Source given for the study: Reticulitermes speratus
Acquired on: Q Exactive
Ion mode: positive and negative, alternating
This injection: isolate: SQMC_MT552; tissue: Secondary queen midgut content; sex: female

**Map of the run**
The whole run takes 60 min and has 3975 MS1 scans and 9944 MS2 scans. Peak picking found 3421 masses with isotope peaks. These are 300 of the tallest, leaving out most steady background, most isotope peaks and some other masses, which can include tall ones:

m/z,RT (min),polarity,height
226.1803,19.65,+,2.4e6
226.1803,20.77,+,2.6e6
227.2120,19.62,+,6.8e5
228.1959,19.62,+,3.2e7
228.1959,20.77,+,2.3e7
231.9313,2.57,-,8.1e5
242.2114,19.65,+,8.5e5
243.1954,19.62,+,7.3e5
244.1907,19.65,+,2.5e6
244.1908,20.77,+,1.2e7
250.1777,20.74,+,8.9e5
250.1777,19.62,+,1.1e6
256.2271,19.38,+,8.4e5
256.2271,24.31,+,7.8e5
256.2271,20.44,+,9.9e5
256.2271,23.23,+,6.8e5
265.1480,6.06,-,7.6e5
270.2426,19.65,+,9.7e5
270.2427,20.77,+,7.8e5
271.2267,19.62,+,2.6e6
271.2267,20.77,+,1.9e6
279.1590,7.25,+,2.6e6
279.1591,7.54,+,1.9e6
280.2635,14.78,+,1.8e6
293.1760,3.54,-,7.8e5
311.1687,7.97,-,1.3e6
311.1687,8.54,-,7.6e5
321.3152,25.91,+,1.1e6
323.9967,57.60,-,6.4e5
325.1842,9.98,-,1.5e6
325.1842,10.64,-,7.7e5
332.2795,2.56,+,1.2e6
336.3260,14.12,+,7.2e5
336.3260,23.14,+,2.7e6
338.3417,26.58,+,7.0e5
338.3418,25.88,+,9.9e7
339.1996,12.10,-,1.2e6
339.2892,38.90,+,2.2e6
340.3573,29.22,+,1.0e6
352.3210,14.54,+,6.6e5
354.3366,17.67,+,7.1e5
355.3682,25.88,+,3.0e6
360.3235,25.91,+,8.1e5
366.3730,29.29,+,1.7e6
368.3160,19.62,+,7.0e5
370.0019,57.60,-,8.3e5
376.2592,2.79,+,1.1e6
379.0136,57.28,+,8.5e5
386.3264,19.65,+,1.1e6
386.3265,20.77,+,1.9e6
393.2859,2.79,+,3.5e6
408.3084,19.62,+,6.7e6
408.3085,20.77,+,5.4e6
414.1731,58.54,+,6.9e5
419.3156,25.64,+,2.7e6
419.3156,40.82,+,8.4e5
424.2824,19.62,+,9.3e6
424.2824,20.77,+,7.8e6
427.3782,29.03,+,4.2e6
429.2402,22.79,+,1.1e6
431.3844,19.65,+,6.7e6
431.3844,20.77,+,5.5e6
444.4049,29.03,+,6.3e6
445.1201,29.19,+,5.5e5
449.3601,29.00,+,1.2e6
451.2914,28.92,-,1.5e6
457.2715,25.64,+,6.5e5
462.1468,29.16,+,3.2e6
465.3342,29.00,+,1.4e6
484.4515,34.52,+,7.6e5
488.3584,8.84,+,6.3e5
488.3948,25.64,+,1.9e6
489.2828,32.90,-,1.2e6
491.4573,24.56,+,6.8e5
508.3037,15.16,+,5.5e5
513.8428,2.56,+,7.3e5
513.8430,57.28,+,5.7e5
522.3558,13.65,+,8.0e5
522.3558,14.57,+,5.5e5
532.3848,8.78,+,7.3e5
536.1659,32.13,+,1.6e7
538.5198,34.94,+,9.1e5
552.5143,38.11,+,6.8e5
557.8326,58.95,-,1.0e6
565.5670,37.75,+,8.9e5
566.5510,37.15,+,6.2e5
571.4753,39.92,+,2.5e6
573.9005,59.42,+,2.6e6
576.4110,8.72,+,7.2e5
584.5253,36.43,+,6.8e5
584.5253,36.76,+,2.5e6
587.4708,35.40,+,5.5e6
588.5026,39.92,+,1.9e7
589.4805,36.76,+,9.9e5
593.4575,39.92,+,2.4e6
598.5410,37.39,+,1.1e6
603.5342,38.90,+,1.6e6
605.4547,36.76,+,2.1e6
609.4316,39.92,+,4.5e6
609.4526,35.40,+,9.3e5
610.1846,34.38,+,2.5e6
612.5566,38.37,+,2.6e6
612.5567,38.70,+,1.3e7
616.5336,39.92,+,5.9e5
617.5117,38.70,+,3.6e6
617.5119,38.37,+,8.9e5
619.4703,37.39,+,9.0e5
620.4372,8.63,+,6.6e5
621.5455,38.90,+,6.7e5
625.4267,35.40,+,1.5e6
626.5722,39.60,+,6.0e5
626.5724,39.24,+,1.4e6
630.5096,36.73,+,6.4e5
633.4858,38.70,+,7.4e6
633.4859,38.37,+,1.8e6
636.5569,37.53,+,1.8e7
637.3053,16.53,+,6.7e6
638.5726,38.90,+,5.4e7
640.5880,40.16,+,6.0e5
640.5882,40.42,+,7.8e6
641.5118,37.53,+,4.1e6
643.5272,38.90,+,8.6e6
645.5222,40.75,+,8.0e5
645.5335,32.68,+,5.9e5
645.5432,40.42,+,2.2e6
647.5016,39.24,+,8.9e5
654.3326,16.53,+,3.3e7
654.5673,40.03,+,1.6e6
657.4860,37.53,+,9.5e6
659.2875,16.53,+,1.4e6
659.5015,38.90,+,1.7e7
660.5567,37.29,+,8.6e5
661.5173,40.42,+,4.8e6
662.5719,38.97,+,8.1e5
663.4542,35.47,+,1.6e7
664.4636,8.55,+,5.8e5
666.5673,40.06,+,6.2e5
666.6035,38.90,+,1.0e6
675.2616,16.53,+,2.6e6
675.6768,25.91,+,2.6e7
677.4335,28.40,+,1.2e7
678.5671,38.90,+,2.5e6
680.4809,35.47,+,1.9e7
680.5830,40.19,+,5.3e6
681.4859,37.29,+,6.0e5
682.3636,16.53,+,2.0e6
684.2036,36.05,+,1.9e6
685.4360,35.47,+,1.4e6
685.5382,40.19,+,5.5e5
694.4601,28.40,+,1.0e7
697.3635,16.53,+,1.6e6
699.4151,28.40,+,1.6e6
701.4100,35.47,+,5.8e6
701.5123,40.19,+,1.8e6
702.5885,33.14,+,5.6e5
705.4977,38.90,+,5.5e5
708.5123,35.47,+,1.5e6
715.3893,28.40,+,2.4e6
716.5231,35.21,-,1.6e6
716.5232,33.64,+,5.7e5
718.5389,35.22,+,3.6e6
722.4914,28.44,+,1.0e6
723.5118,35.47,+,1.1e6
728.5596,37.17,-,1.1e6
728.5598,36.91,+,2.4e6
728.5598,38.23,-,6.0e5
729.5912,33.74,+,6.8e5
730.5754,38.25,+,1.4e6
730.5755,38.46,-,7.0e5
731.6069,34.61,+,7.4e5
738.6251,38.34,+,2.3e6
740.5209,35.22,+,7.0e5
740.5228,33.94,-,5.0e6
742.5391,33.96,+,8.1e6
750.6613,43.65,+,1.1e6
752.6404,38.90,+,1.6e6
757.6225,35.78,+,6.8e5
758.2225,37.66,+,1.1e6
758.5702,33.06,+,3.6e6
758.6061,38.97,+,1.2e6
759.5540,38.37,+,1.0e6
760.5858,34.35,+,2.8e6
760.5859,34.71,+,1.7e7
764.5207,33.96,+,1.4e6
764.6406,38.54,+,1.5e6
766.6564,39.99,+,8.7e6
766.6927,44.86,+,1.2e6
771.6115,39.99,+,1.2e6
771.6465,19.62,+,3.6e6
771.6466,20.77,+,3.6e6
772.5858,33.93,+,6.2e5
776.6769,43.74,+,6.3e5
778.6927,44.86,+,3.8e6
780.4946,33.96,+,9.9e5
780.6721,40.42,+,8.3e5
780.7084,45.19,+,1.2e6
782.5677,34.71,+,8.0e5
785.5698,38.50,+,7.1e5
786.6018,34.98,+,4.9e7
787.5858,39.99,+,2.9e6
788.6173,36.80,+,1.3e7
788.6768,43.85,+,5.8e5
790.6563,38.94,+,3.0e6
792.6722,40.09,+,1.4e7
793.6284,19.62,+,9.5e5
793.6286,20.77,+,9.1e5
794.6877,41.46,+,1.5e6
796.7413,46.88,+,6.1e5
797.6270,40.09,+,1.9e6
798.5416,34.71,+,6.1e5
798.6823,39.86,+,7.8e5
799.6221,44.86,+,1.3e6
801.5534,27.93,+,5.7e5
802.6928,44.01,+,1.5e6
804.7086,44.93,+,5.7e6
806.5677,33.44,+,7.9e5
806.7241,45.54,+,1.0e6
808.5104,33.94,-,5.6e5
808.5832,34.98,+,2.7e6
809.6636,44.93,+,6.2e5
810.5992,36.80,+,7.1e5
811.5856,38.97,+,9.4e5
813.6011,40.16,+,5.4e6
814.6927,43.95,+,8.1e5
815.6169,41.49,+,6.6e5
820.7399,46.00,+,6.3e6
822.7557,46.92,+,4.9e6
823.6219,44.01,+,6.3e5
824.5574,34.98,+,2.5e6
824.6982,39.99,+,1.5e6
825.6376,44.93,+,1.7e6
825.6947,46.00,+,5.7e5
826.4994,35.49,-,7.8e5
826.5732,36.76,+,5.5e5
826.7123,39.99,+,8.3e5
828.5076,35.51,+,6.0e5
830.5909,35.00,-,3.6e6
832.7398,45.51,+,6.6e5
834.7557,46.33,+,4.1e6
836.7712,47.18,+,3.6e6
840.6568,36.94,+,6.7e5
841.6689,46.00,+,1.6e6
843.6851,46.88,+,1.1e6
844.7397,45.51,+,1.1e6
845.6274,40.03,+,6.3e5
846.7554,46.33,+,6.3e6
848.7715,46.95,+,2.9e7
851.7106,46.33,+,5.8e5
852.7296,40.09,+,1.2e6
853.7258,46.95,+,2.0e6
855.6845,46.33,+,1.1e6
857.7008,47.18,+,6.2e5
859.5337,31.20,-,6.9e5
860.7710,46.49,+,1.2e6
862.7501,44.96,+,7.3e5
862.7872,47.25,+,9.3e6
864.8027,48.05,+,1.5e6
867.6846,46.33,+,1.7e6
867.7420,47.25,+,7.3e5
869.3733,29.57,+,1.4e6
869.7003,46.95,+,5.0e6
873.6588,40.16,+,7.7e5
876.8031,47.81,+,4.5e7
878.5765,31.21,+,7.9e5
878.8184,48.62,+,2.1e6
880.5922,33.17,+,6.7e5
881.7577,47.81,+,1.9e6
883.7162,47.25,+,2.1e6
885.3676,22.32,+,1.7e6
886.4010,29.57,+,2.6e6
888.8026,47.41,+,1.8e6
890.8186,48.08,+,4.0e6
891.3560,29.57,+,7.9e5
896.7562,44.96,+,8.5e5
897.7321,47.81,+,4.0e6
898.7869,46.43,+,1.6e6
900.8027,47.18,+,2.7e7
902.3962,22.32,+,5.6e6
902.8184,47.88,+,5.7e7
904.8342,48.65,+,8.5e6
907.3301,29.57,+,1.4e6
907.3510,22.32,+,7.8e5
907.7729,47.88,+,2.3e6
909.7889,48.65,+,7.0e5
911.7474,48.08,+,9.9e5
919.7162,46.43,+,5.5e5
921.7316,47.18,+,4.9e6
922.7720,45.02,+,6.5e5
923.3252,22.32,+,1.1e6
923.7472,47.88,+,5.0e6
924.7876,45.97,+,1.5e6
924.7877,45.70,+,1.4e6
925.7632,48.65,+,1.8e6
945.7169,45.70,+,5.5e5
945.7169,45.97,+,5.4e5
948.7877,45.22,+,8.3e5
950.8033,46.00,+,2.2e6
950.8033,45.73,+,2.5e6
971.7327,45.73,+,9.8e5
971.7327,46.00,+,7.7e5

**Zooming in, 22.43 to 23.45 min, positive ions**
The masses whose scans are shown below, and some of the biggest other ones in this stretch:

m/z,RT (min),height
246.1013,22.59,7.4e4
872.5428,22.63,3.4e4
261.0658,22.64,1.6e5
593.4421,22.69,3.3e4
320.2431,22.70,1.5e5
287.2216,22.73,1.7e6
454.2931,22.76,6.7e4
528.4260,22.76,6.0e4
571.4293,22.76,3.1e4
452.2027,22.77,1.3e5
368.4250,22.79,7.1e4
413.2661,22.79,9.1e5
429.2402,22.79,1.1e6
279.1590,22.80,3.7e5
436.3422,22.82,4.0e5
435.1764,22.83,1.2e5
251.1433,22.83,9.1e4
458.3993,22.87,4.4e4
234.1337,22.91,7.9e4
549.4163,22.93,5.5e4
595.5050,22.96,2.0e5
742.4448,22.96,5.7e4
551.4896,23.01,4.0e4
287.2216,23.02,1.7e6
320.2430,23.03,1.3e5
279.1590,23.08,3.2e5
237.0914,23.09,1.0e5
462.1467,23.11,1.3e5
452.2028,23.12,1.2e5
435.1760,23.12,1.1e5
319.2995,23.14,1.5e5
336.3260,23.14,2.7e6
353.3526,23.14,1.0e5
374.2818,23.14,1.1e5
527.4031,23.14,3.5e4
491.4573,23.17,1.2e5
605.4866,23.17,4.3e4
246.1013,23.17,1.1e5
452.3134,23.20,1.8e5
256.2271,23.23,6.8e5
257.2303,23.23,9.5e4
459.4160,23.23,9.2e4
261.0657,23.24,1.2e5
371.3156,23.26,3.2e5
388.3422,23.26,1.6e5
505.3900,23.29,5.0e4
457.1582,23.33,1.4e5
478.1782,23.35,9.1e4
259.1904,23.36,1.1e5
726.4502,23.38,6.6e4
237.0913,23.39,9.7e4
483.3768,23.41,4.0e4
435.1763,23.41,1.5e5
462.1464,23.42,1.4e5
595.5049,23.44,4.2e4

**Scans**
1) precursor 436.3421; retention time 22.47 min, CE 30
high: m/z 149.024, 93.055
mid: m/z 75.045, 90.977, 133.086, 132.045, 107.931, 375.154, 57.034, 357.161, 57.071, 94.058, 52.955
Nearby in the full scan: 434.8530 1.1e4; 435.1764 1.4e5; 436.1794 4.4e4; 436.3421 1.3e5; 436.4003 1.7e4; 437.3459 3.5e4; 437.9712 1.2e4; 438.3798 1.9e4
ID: Ion formula C26H46NO4+; adduct and structure open. Estimated probability 0.95. Class: Benzene and substituted derivatives.
Assigned peaks: 57.034 = C3H5O+ | 57.071 = C4H9+ | 75.045 = C3H7O2+ | 93.055 = C3H9O3+ | 149.024 = C8H5O3+

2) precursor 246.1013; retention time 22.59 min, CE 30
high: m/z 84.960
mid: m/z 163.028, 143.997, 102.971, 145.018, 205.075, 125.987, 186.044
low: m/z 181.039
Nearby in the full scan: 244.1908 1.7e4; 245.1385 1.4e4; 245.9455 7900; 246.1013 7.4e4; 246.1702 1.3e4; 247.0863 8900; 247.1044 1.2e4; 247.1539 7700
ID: Probably not a sample metabolite as such: calcium adduct ion, CaC9H20NO4+. Estimated probability 0.85.

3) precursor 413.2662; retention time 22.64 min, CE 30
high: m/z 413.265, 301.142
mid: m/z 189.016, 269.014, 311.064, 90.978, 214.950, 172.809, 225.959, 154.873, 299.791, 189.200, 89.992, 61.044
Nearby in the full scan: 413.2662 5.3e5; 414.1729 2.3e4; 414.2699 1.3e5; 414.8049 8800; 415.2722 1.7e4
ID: [M+Na]+ of C24H38O4; a weak lead is Diisooctyl phthalate, CC(C)CCCCCOC(=O)c1ccccc1C(=O)OCCCCCC(C)C or something close to it.

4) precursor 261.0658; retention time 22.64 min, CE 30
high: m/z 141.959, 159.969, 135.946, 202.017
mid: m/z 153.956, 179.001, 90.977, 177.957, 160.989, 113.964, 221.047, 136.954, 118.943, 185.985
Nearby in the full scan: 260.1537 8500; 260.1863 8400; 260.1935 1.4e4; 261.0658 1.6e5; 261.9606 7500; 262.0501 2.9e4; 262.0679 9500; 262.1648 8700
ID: Probably not a sample metabolite as such: iron adduct ion, FeC9H19NO4+. Estimated probability 0.83.

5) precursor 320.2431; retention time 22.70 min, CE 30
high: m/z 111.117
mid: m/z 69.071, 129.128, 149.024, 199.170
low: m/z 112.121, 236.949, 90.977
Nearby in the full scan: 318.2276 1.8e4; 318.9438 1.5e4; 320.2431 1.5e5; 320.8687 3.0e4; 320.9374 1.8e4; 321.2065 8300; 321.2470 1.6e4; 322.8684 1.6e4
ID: Ion C16H34NO5+, likely [M+NH4]+ of C16H30O5; structure open. Estimated probability 0.95.
Assigned peaks: 69.071 = C5H9+ | 111.117 = C8H15+ | 129.128 = C8H17O+ (loss of C8H17NO4) | 199.170 = C12H23O2+ (loss of C4H11NO3)

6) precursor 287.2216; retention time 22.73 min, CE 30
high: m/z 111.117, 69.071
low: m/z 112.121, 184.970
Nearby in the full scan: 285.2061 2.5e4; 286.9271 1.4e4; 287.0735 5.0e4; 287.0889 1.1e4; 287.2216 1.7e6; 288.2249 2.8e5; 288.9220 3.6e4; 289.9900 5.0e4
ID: [M+H]+, C16H30O4, CC(C)C(=O)OCC(C)(C)C(OC(=O)C(C)C)C(C)C, 2,2,4-Trimethyl-1,3-pentadienol diisobutyrate [level 2].
Assigned peaks: 69.071 = C5H9+ | 111.117 = C8H15+ (loss of C8H16O4)

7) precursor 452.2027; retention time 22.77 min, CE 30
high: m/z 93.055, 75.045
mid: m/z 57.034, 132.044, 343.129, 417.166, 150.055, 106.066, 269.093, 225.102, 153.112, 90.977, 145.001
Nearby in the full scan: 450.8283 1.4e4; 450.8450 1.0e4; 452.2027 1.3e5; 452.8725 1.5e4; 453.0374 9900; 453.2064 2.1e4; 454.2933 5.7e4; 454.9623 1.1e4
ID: Ion C21H30N3O8+, likely [M+NH4]+ of C21H26N2O8; structure open. Estimated probability 0.95.
Assigned peaks: 57.034 = C3H5O+ | 75.045 = C3H7O2+ | 93.055 = C3H9O3+ | 106.066 = C7H8N+ | 132.044 = C8H6NO+ | 145.001 = C4H3NO5+• | 150.055 = C8H8NO2+ | 417.166 = C21H25N2O7+ (loss of H2O + NH3)
Possible structures for C21H26N2O8 [M+NH4]+ (probability): O=C(Nc1ccc(Cc2ccc(NC(=O)OCC(O)CO)cc2)cc1)OCC(O)CO (in silico) 21% | O=C(Nc1ccc(Cc2ccc(NC(=O)OC(CO)CO)cc2)cc1)OC(CO)CO 6% | none of these 73%

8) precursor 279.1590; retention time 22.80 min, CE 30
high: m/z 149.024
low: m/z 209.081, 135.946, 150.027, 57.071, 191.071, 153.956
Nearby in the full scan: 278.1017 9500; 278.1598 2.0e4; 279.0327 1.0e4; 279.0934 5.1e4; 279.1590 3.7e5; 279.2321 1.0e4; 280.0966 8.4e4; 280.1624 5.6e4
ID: Ion C16H23O4+, likely [M+H]+ of C16H22O4; structure open. Estimated probability 1.00. Class: Benzene and substituted derivatives.
Assigned peaks: 57.071 = C4H9+ | 149.024 = C8H5O3+ (loss of C8H18O) | 191.071 = C11H11O3+ (loss of C5H12O) | 209.081 = C11H13O4+ (loss of C5H10)

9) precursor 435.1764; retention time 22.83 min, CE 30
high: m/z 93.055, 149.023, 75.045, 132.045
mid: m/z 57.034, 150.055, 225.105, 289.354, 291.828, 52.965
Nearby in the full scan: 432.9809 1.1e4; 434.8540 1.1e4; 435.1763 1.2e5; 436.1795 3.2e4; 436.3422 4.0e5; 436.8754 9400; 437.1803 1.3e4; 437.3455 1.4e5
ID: Best ion formula, uncertain: C21H27N2O8+. Another ion of the same compound would help confirm this. Estimated probability 0.82.
Assigned peaks: 57.034 = C3H5O+ | 75.045 = C3H7O2+ | 93.055 = C3H9O3+ | 132.045 = C8H6NO+ | 149.023 = C8H5O3+ | 150.055 = C8H8NO2+

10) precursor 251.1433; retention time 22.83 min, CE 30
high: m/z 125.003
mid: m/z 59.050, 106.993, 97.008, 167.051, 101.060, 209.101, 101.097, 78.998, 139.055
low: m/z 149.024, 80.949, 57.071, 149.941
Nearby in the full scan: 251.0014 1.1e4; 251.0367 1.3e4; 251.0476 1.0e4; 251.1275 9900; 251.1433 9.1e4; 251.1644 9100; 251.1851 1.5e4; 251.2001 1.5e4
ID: Unknown. The spectrum may be mixed.

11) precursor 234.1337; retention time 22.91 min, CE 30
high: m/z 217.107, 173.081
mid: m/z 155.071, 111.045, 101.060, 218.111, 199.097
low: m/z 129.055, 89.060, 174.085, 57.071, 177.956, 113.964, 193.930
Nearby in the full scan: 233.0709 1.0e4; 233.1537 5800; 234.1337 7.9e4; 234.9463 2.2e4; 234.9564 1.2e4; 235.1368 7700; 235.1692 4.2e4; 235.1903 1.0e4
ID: Ion formula C10H20NO5+; adduct and structure open. Estimated probability 1.00.
Assigned peaks: 57.071 = C4H9+ (loss of C6H11NO5) | 89.060 = C4H9O2+ (loss of C6H11NO3) | 101.060 = C5H9O2+ (loss of C5H11NO3) | 111.045 = C6H7O2+ | 129.055 = C6H9O3+ (loss of C4H11NO2) | 155.071 = C8H11O3+ | 173.081 = C8H13O4+ (loss of C2H7NO) | 199.097 = C10H15O4+ (loss of H2O + NH3) | 217.107 = C10H17O5+ (loss of NH3)

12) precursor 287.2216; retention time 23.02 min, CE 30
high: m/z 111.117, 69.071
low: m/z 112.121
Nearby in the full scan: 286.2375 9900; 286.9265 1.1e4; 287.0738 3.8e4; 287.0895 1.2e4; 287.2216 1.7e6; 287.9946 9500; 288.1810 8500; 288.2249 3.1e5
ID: 2,2,4-Trimethyl-1,3-pentadienol diisobutyrate, C16H30O4, [M+H]+, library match (level 2). SMILES CC(C)C(=O)OCC(C)(C)C(OC(=O)C(C)C)C(C)C.
Assigned peaks: 69.071 = C5H9+ | 111.117 = C8H15+ (loss of C8H16O4)

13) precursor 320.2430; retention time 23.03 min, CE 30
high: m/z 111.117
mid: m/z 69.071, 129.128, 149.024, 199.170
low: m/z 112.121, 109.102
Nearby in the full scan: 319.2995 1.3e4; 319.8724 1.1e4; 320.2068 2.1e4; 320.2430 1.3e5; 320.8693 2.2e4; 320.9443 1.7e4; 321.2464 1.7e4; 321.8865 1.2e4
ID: Ion C16H34NO5+, likely [M+NH4]+ of C16H30O5; structure open. Estimated probability 0.96.
Assigned peaks: 69.071 = C5H9+ | 109.102 = C8H13+ | 111.117 = C8H15+ | 129.128 = C8H17O+ (loss of C8H17NO4) | 199.170 = C12H23O2+ (loss of C4H11NO3)

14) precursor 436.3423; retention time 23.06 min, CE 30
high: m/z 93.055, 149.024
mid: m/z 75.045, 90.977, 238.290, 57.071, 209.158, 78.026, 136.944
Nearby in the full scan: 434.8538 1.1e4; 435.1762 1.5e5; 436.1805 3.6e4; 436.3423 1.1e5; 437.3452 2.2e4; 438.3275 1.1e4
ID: [M+NH4]+ of C26H42O4; a weak lead is Diisononyl phthalate, CC(C)CCCCCCOC(=O)c1ccccc1C(=O)OCCCCCCC(C)C or something close to it. Estimated probability 0.53. Class: Benzene and substituted derivatives.
Assigned peaks: 57.071 = C4H9+ | 75.045 = C3H7O2+ | 93.055 = C3H9O3+ | 149.024 = C8H5O3+
Possible structures for C26H42O4 [M+NH4]+ (probability): Diisononyl phthalate, CC(C)CCCCCCOC(=O)c1ccccc1C(=O)OCCCCCCC(C)C 47% | bis(2-ethylheptyl) benzene-1,2-dicarboxylate, CCCCCC(CC)COC(=O)c1ccccc1C(=O)OCC(CC)CCCCC 5% | Octyl decyl phthalate, CCCCCCCCCCOC(=O)c1ccccc1C(=O)OCCCCCCCC 3% | none of these 45%

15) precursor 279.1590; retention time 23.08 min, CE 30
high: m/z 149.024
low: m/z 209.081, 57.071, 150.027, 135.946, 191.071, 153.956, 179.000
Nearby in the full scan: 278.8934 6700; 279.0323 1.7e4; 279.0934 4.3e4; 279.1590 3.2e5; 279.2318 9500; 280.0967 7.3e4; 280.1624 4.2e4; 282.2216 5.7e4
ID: Ion C16H23O4+, likely [M+H]+ of C16H22O4; structure open. This scan alone may not settle the call. Estimated probability 0.93.
Assigned peaks: 57.071 = C4H9+ | 149.024 = C8H5O3+ (loss of C8H18O) | 191.071 = C11H11O3+ (loss of C5H12O) | 209.081 = C11H13O4+ (loss of C5H10)

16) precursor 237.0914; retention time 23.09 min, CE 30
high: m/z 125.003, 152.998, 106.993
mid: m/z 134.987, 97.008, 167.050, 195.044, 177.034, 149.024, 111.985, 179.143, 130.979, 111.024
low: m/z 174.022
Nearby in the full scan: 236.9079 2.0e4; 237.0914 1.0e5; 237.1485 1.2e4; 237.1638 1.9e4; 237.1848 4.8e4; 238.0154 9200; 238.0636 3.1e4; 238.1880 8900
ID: No annotation. The spectrum may be mixed.

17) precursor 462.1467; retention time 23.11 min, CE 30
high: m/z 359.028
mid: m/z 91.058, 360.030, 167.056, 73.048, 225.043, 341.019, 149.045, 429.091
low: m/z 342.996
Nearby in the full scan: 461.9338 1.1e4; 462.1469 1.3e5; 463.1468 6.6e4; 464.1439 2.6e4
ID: Reads as siloxane background ion. Estimated probability 0.95.

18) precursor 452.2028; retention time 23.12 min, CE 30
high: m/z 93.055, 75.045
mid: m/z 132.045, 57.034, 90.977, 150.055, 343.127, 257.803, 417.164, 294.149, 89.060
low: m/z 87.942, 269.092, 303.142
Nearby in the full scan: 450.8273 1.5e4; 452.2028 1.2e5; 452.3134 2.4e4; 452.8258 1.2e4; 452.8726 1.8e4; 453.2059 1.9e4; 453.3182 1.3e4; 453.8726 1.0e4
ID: Ion C21H30N3O8+, likely [M+NH4]+ of C21H26N2O8; structure open. Estimated probability 0.92.
Assigned peaks: 57.034 = C3H5O+ | 75.045 = C3H7O2+ | 89.060 = C4H9O2+ | 93.055 = C3H9O3+ | 132.045 = C8H6NO+ | 150.055 = C8H8NO2+ | 294.149 = C19H20NO2+ | 343.127 = C15H21NO8+•
Possible structures for C21H26N2O8 [M+NH4]+ (probability): O=C(Nc1ccc(Cc2ccc(NC(=O)OCC(O)CO)cc2)cc1)OCC(O)CO (in silico) 21% | O=C(Nc1ccc(Cc2ccc(NC(=O)OC(CO)CO)cc2)cc1)OC(CO)CO 6% | none of these 73%

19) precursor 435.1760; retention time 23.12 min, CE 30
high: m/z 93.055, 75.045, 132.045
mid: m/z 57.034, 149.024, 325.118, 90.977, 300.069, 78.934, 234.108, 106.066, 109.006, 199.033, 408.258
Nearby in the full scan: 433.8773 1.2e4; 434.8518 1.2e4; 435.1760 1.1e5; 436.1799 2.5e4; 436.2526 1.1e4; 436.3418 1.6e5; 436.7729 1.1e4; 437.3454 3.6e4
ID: Best ion formula, uncertain: C21H27N2O8+. Estimated probability 0.63.
Assigned peaks: 57.034 = C3H5O+ | 75.045 = C3H7O2+ | 93.055 = C3H9O3+ | 106.066 = C7H8N+ | 132.045 = C8H6NO+ | 149.024 = C8H5O3+
Possible structures for C21H26N2O8 [M+H]+ (probability): O=C(Nc1ccc(Cc2ccc(NC(=O)OCC(O)CO)cc2)cc1)OCC(O)CO (in silico) 18% | none of these 82%

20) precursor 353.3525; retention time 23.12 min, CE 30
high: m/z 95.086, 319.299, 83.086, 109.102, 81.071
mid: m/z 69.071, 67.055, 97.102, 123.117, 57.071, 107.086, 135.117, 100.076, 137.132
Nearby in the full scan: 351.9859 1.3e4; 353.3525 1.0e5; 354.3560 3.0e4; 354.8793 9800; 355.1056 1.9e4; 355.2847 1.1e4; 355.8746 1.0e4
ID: Best ion formula, uncertain: C22H45N2O+. Estimated probability 0.70.
Assigned peaks: 57.071 = C4H9+ | 67.055 = C5H7+ | 69.071 = C5H9+ | 81.071 = C6H9+ | 83.086 = C6H11+ | 95.086 = C7H11+ | 97.102 = C7H13+ | 100.076 = C5H10NO+ | 107.086 = C8H11+ | 109.102 = C8H13+ | 123.117 = C9H15+ | 135.117 = C10H15+ | 137.132 = C10H17+

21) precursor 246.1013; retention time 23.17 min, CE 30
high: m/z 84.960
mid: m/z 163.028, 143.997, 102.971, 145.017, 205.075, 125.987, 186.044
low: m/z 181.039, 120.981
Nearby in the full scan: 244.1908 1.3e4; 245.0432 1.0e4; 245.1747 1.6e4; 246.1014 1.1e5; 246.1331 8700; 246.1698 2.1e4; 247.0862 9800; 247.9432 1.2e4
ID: Probably not a sample metabolite as such: calcium adduct ion, CaC9H20NO4+. Estimated probability 0.85.

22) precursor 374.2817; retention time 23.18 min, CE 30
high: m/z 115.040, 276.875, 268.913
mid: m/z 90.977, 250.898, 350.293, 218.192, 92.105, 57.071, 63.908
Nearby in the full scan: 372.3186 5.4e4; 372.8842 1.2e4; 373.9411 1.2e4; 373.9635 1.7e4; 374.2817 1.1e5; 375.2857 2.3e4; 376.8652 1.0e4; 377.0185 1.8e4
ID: Appears at about the same time as scan 20, and together they fit one molecule, C22H41NO, as [M+NH4]+ there and [M+K]+ here. So this ion is probably C22H41KNO+.

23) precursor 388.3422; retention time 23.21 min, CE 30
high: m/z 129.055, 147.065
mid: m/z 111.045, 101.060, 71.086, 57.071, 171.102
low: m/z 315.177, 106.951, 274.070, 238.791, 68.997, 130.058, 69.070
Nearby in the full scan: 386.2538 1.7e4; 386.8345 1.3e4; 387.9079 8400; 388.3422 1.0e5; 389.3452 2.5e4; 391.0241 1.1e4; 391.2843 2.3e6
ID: Best structure, with high confidence: Di(2-ethylhexyl) adipate, CCCCC(CC)COC(=O)CCCCC(=O)OCC(CC)CCCC (C22H42O4, [M+NH4]+). Estimated probability 0.92. Class: Fatty Acyls.
Assigned peaks: 57.071 = C4H9+ from *CCCC | 68.997 = C3HO2+ | 69.070 = C5H9+ | 71.086 = C5H11+ | 101.060 = C5H9O2+ | 111.045 = C6H7O2+ | 129.055 = C6H9O3+ | 147.065 = C6H11O4+ | 171.102 = C9H15O3+
Possible structures for C22H42O4 [M+NH4]+ (probability): Di(2-ethylhexyl) adipate, CCCCC(CC)COC(=O)CCCCC(=O)OCC(CC)CCCC 92% | none of these 8%

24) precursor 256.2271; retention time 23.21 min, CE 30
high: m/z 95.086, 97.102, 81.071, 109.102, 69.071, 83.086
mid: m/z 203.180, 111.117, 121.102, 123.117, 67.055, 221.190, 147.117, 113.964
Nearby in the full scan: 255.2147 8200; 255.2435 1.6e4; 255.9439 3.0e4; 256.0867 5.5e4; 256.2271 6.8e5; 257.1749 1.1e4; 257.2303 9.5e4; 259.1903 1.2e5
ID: Ion C15H30NO2+, likely [M+NH4]+ of C15H26O2; structure open. Estimated probability 0.87.
Assigned peaks: 67.055 = C5H7+ (loss of C10H23NO2) | 69.071 = C5H9+ (loss of C10H21NO2) | 81.071 = C6H9+ (loss of C9H21NO2) | 83.086 = C6H11+ (loss of C9H19NO2) | 95.086 = C7H11+ (loss of C8H19NO2) | 97.102 = C7H13+ (loss of C8H17NO2) | 109.102 = C8H13+ (loss of C7H17NO2) | 111.117 = C8H15+ (loss of C7H15NO2) | 121.102 = C9H13+ | 123.117 = C9H15+ (loss of C6H15NO2) | 203.180 = C15H23+ (loss of 2 H2O + NH3) | 221.190 = C15H25O+ (loss of H2O + NH3)

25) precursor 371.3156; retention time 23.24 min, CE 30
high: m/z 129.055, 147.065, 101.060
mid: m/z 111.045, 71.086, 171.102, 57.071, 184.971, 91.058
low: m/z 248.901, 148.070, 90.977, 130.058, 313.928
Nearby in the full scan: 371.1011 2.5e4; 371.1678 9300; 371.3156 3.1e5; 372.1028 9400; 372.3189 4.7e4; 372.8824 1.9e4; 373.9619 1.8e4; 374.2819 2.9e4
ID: Appears at about the same time as scan 23, and together they fit one molecule, C22H42O4, as [M+NH4]+ there and [M+H]+ here. Likely Di(2-ethylhexyl) adipate, CCCCC(CC)COC(=O)CCCCC(=O)OCC(CC)CCCC (C22H42O4, [M+H]+). Estimated probability 0.87.
Assigned peaks: 57.071 = C4H9+ from *CCCC | 71.086 = C5H11+ | 101.060 = C5H9O2+ | 111.045 = C6H7O2+ | 129.055 = C6H9O3+ | 147.065 = C6H11O4+ | 171.102 = C9H15O3+
Possible structures for C22H42O4 [M+H]+ (probability): Di(2-ethylhexyl) adipate, CCCCC(CC)COC(=O)CCCCC(=O)OCC(CC)CCCC 87% | none of these 13%

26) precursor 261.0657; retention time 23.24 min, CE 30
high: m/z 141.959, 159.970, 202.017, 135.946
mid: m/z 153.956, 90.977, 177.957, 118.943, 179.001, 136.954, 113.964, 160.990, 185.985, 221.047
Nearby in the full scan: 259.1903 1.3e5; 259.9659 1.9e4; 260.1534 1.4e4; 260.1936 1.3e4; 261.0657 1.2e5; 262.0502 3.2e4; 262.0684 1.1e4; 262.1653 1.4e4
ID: Probably not a sample metabolite as such: iron adduct ion, FeC9H19NO4+. Estimated probability 0.83.

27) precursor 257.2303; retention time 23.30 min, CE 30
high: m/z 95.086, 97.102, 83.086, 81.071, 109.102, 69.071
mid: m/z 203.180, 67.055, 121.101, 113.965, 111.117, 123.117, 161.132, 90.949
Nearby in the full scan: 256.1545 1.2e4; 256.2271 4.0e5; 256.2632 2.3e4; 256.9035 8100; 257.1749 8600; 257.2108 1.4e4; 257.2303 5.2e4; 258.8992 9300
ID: Best ion formula, uncertain: C15H30NO2+. The selected precursor is its M+1 isotope peak. Estimated probability 0.76.

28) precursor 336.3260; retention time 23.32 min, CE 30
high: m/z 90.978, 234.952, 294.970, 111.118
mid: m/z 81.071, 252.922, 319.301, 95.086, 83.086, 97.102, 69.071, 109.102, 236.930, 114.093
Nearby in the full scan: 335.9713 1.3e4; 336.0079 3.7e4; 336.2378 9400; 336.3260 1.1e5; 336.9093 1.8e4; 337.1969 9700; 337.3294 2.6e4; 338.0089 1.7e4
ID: This mass peaks at the same time as that of scan 20, and the two masses fit one molecule, C22H41NO, as [M+NH4]+ there and [M+H]+ here. So this ion is probably C22H42NO+.

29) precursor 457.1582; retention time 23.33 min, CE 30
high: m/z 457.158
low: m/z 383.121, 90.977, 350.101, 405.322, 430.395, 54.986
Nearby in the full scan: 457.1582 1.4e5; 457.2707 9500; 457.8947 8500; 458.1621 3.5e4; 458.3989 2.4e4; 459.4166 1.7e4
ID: Ion formula C21H26N2NaO8+; adduct and structure open. Another ion of the same compound would help confirm this.

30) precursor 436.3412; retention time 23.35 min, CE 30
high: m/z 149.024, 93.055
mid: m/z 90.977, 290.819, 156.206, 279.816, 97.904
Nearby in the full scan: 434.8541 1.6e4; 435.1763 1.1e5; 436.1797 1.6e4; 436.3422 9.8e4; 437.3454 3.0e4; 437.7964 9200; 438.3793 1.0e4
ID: [M+NH4]+ of C26H42O4; a weak lead is Diisononyl phthalate, CC(C)CCCCCCOC(=O)c1ccccc1C(=O)OCCCCCCC(C)C or something close to it. Estimated probability 0.54. Class: Benzene and substituted derivatives. This scan alone may not settle the call.
Assigned peaks: 93.055 = C3H9O3+ | 149.024 = C8H5O3+
Possible structures for C26H42O4 [M+NH4]+ (probability): Diisononyl phthalate, CC(C)CCCCCCOC(=O)c1ccccc1C(=O)OCCCCCCC(C)C 27% | Dinonyl phthalate, CCCCCCCCCOC(=O)c1ccccc1C(=O)OCCCCCCCCC 6% | Octyl decyl phthalate, CCCCCCCCCCOC(=O)c1ccccc1C(=O)OCCCCCCCC 4% | bis(2-ethylheptyl) benzene-1,2-dicarboxylate, CCCCCC(CC)COC(=O)c1ccccc1C(=O)OCC(CC)CCCCC 4% | 2-octadecoxycarbonylbenzoic acid, CCCCCCCCCCCCCCCCCCOC(=O)c1ccccc1C(=O)O 3% | none of these 56%

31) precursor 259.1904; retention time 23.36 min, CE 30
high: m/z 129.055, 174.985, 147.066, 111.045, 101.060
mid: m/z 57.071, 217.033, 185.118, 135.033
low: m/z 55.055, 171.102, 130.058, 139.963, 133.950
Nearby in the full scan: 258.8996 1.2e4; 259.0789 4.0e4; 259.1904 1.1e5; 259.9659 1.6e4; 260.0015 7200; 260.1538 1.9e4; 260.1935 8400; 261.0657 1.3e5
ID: Tentatively dibutyladipate, CCCCOC(=O)CCCCC(=O)OCCCC (C14H26O4, [M+H]+). Estimated probability 0.54.
Assigned peaks: 55.055 = C4H7+ | 57.071 = C4H9+ | 101.060 = C5H9O2+ (loss of C9H18O2) | 111.045 = C6H7O2+ | 129.055 = C6H9O3+ (loss of C8H18O) | 147.066 = C6H11O4+ (loss of C8H16) | 171.102 = C9H15O3+ (loss of C5H12O) | 185.118 = C10H17O3+ (loss of C4H10O)
Possible structures for C14H26O4 [M+H]+ (probability): dibutyladipate, CCCCOC(=O)CCCCC(=O)OCCCC 54% | Diisobutyl adipate, CC(C)COC(=O)CCCCC(=O)OCC(C)C 19% | none of these 27%

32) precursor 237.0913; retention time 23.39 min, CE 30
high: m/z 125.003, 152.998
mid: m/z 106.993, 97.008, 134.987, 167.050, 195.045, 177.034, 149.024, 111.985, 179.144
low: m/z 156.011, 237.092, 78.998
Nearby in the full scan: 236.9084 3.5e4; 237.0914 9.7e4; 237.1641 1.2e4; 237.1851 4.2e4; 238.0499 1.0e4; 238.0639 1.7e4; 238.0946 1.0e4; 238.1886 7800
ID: Mass differences fit C3H6 to 195.045.

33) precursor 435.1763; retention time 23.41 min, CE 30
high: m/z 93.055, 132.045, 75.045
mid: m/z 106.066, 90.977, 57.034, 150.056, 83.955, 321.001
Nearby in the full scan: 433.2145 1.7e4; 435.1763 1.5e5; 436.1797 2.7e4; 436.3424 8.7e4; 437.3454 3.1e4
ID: Best ion formula, uncertain: C21H27N2O8+. Estimated probability 0.63.
Assigned peaks: 57.034 = C3H5O+ | 75.045 = C3H7O2+ | 93.055 = C3H9O3+ | 106.066 = C7H8N+ | 132.045 = C8H6NO+ | 150.056 = C8H8NO2+
Possible structures for C21H26N2O8 [M+H]+ (probability): O=C(Nc1ccc(Cc2ccc(NC(=O)OCC(O)CO)cc2)cc1)OCC(O)CO (in silico) 18% | none of these 82%

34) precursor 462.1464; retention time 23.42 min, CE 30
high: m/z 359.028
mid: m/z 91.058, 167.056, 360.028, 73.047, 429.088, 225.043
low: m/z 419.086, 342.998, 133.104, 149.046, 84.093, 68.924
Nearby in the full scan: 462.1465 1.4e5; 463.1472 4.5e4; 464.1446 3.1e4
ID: Reads as siloxane background ion. Estimated probability 0.95.

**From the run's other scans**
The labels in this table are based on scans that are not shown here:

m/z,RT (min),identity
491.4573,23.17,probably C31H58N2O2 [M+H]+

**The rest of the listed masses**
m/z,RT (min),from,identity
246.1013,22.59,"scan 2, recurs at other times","probably a calcium adduct ion (perhaps background, or a peak's tail)"
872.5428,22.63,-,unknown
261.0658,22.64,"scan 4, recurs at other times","probably an iron adduct ion (perhaps background, or a peak's tail)"
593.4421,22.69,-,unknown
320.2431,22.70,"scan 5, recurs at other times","probably C16H30O5 [M+NH4]+ (perhaps background, or a peak's tail)"
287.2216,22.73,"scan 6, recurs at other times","putatively 2,2,4-Trimethyl-1,3-pentadienol diisobutyrate, C16H30O4 [M+H]+, usually a lab contaminant (perhaps background, or a peak's tail)"
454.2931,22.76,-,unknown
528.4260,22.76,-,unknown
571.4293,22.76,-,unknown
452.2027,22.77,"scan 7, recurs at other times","probably C21H26N2O8 [M+NH4]+ (perhaps background, or a peak's tail)"
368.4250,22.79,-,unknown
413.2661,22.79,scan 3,"tentatively Diisooctyl phthalate or an isomer, C24H38O4 [M+Na]+, usually a lab contaminant"
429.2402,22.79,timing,"probably [M+K]+ of the molecule that gives 413.2661 (tentatively Diisooctyl phthalate or an isomer), usually a lab contaminant"
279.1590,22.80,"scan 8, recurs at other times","probably C16H22O4 [M+H]+ (perhaps background, or a peak's tail)"
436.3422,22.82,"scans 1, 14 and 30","tentatively Diisononyl phthalate or an isomer, C26H42O4 [M+NH4]+, usually a lab contaminant"
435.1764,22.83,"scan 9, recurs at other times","tentatively C21H27N2O8+ (perhaps background, or a peak's tail)"
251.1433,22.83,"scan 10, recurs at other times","unknown (perhaps background, or a peak's tail)"
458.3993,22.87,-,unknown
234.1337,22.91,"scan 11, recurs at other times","C10H20NO5+ (perhaps background, or a peak's tail)"
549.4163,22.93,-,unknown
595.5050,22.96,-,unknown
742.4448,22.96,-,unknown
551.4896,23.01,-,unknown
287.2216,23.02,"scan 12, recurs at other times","putatively 2,2,4-Trimethyl-1,3-pentadienol diisobutyrate, C16H30O4 [M+H]+, usually a lab contaminant (perhaps background, or a peak's tail)"
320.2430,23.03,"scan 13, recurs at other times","probably C16H30O5 [M+NH4]+ (perhaps background, or a peak's tail)"
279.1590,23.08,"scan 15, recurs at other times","probably C16H22O4 [M+H]+ (perhaps background, or a peak's tail)"
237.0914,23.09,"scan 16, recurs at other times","unknown (perhaps background, or a peak's tail)"
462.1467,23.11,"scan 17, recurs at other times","probably a siloxane background ion (perhaps background, or a peak's tail)"
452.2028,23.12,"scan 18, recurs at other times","probably C21H26N2O8 [M+NH4]+ (perhaps background, or a peak's tail)"
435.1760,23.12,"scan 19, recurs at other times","tentatively C21H27N2O8+ (perhaps background, or a peak's tail)"
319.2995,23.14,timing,probably [M+H-NH3]+ of the molecule that gives 336.3260 (tentatively C22H41NO)
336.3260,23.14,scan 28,"tentatively C22H42NO+, which with 353.3526, 374.2818 and 319.2995 fits [M+H]+ of C22H41NO"
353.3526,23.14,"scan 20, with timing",probably [M+NH4]+ of the molecule that gives 336.3260 (tentatively C22H41NO)
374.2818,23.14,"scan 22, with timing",probably [M+K]+ of the molecule that gives 336.3260 (tentatively C22H41NO)
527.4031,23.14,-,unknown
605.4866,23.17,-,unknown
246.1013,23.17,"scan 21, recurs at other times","probably a calcium adduct ion (perhaps background, or a peak's tail)"
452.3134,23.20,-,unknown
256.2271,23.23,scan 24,probably C15H26O2 [M+NH4]+
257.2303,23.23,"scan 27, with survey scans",probably an isotope peak of 256.2271
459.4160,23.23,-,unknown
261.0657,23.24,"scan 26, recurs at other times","probably an iron adduct ion (perhaps background, or a peak's tail)"
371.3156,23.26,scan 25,"likely Di(2-ethylhexyl) adipate, C22H42O4 [M+H]+, usually a lab contaminant"
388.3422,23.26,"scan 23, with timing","probably [M+NH4]+ of the molecule that gives 371.3156 (likely Di(2-ethylhexyl) adipate), usually a lab contaminant"
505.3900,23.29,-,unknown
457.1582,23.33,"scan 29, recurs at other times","probably C21H26N2NaO8+ (perhaps background, or a peak's tail)"
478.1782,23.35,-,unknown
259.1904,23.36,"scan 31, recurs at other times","tentatively dibutyladipate, C14H26O4 [M+H]+, usually a lab contaminant (perhaps background, or a peak's tail)"
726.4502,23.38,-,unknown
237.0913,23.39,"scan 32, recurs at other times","unknown (perhaps background, or a peak's tail)"
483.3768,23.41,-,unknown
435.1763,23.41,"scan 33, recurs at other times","tentatively C21H27N2O8+ (perhaps background, or a peak's tail)"
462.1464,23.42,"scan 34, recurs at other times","probably a siloxane background ion (perhaps background, or a peak's tail)"
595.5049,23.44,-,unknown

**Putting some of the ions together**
- At 22.79 min, 2 masses probably come from one molecule, tentatively Diisooctyl phthalate or an isomer (C24H38O4), usually a lab contaminant: 413.2661 [M+Na]+ and 429.2402 [M+K]+.
- At 23.14 min, 4 masses probably come from one molecule, C22H41NO: 336.3260 [M+H]+, 353.3526 [M+NH4]+, 374.2818 [M+K]+ and 319.2995 [M+H-NH3]+.
- At 23.26 min, 2 masses probably come from one molecule, likely Di(2-ethylhexyl) adipate (C22H42O4), usually a lab contaminant: 371.3156 [M+H]+ and 388.3422 [M+NH4]+.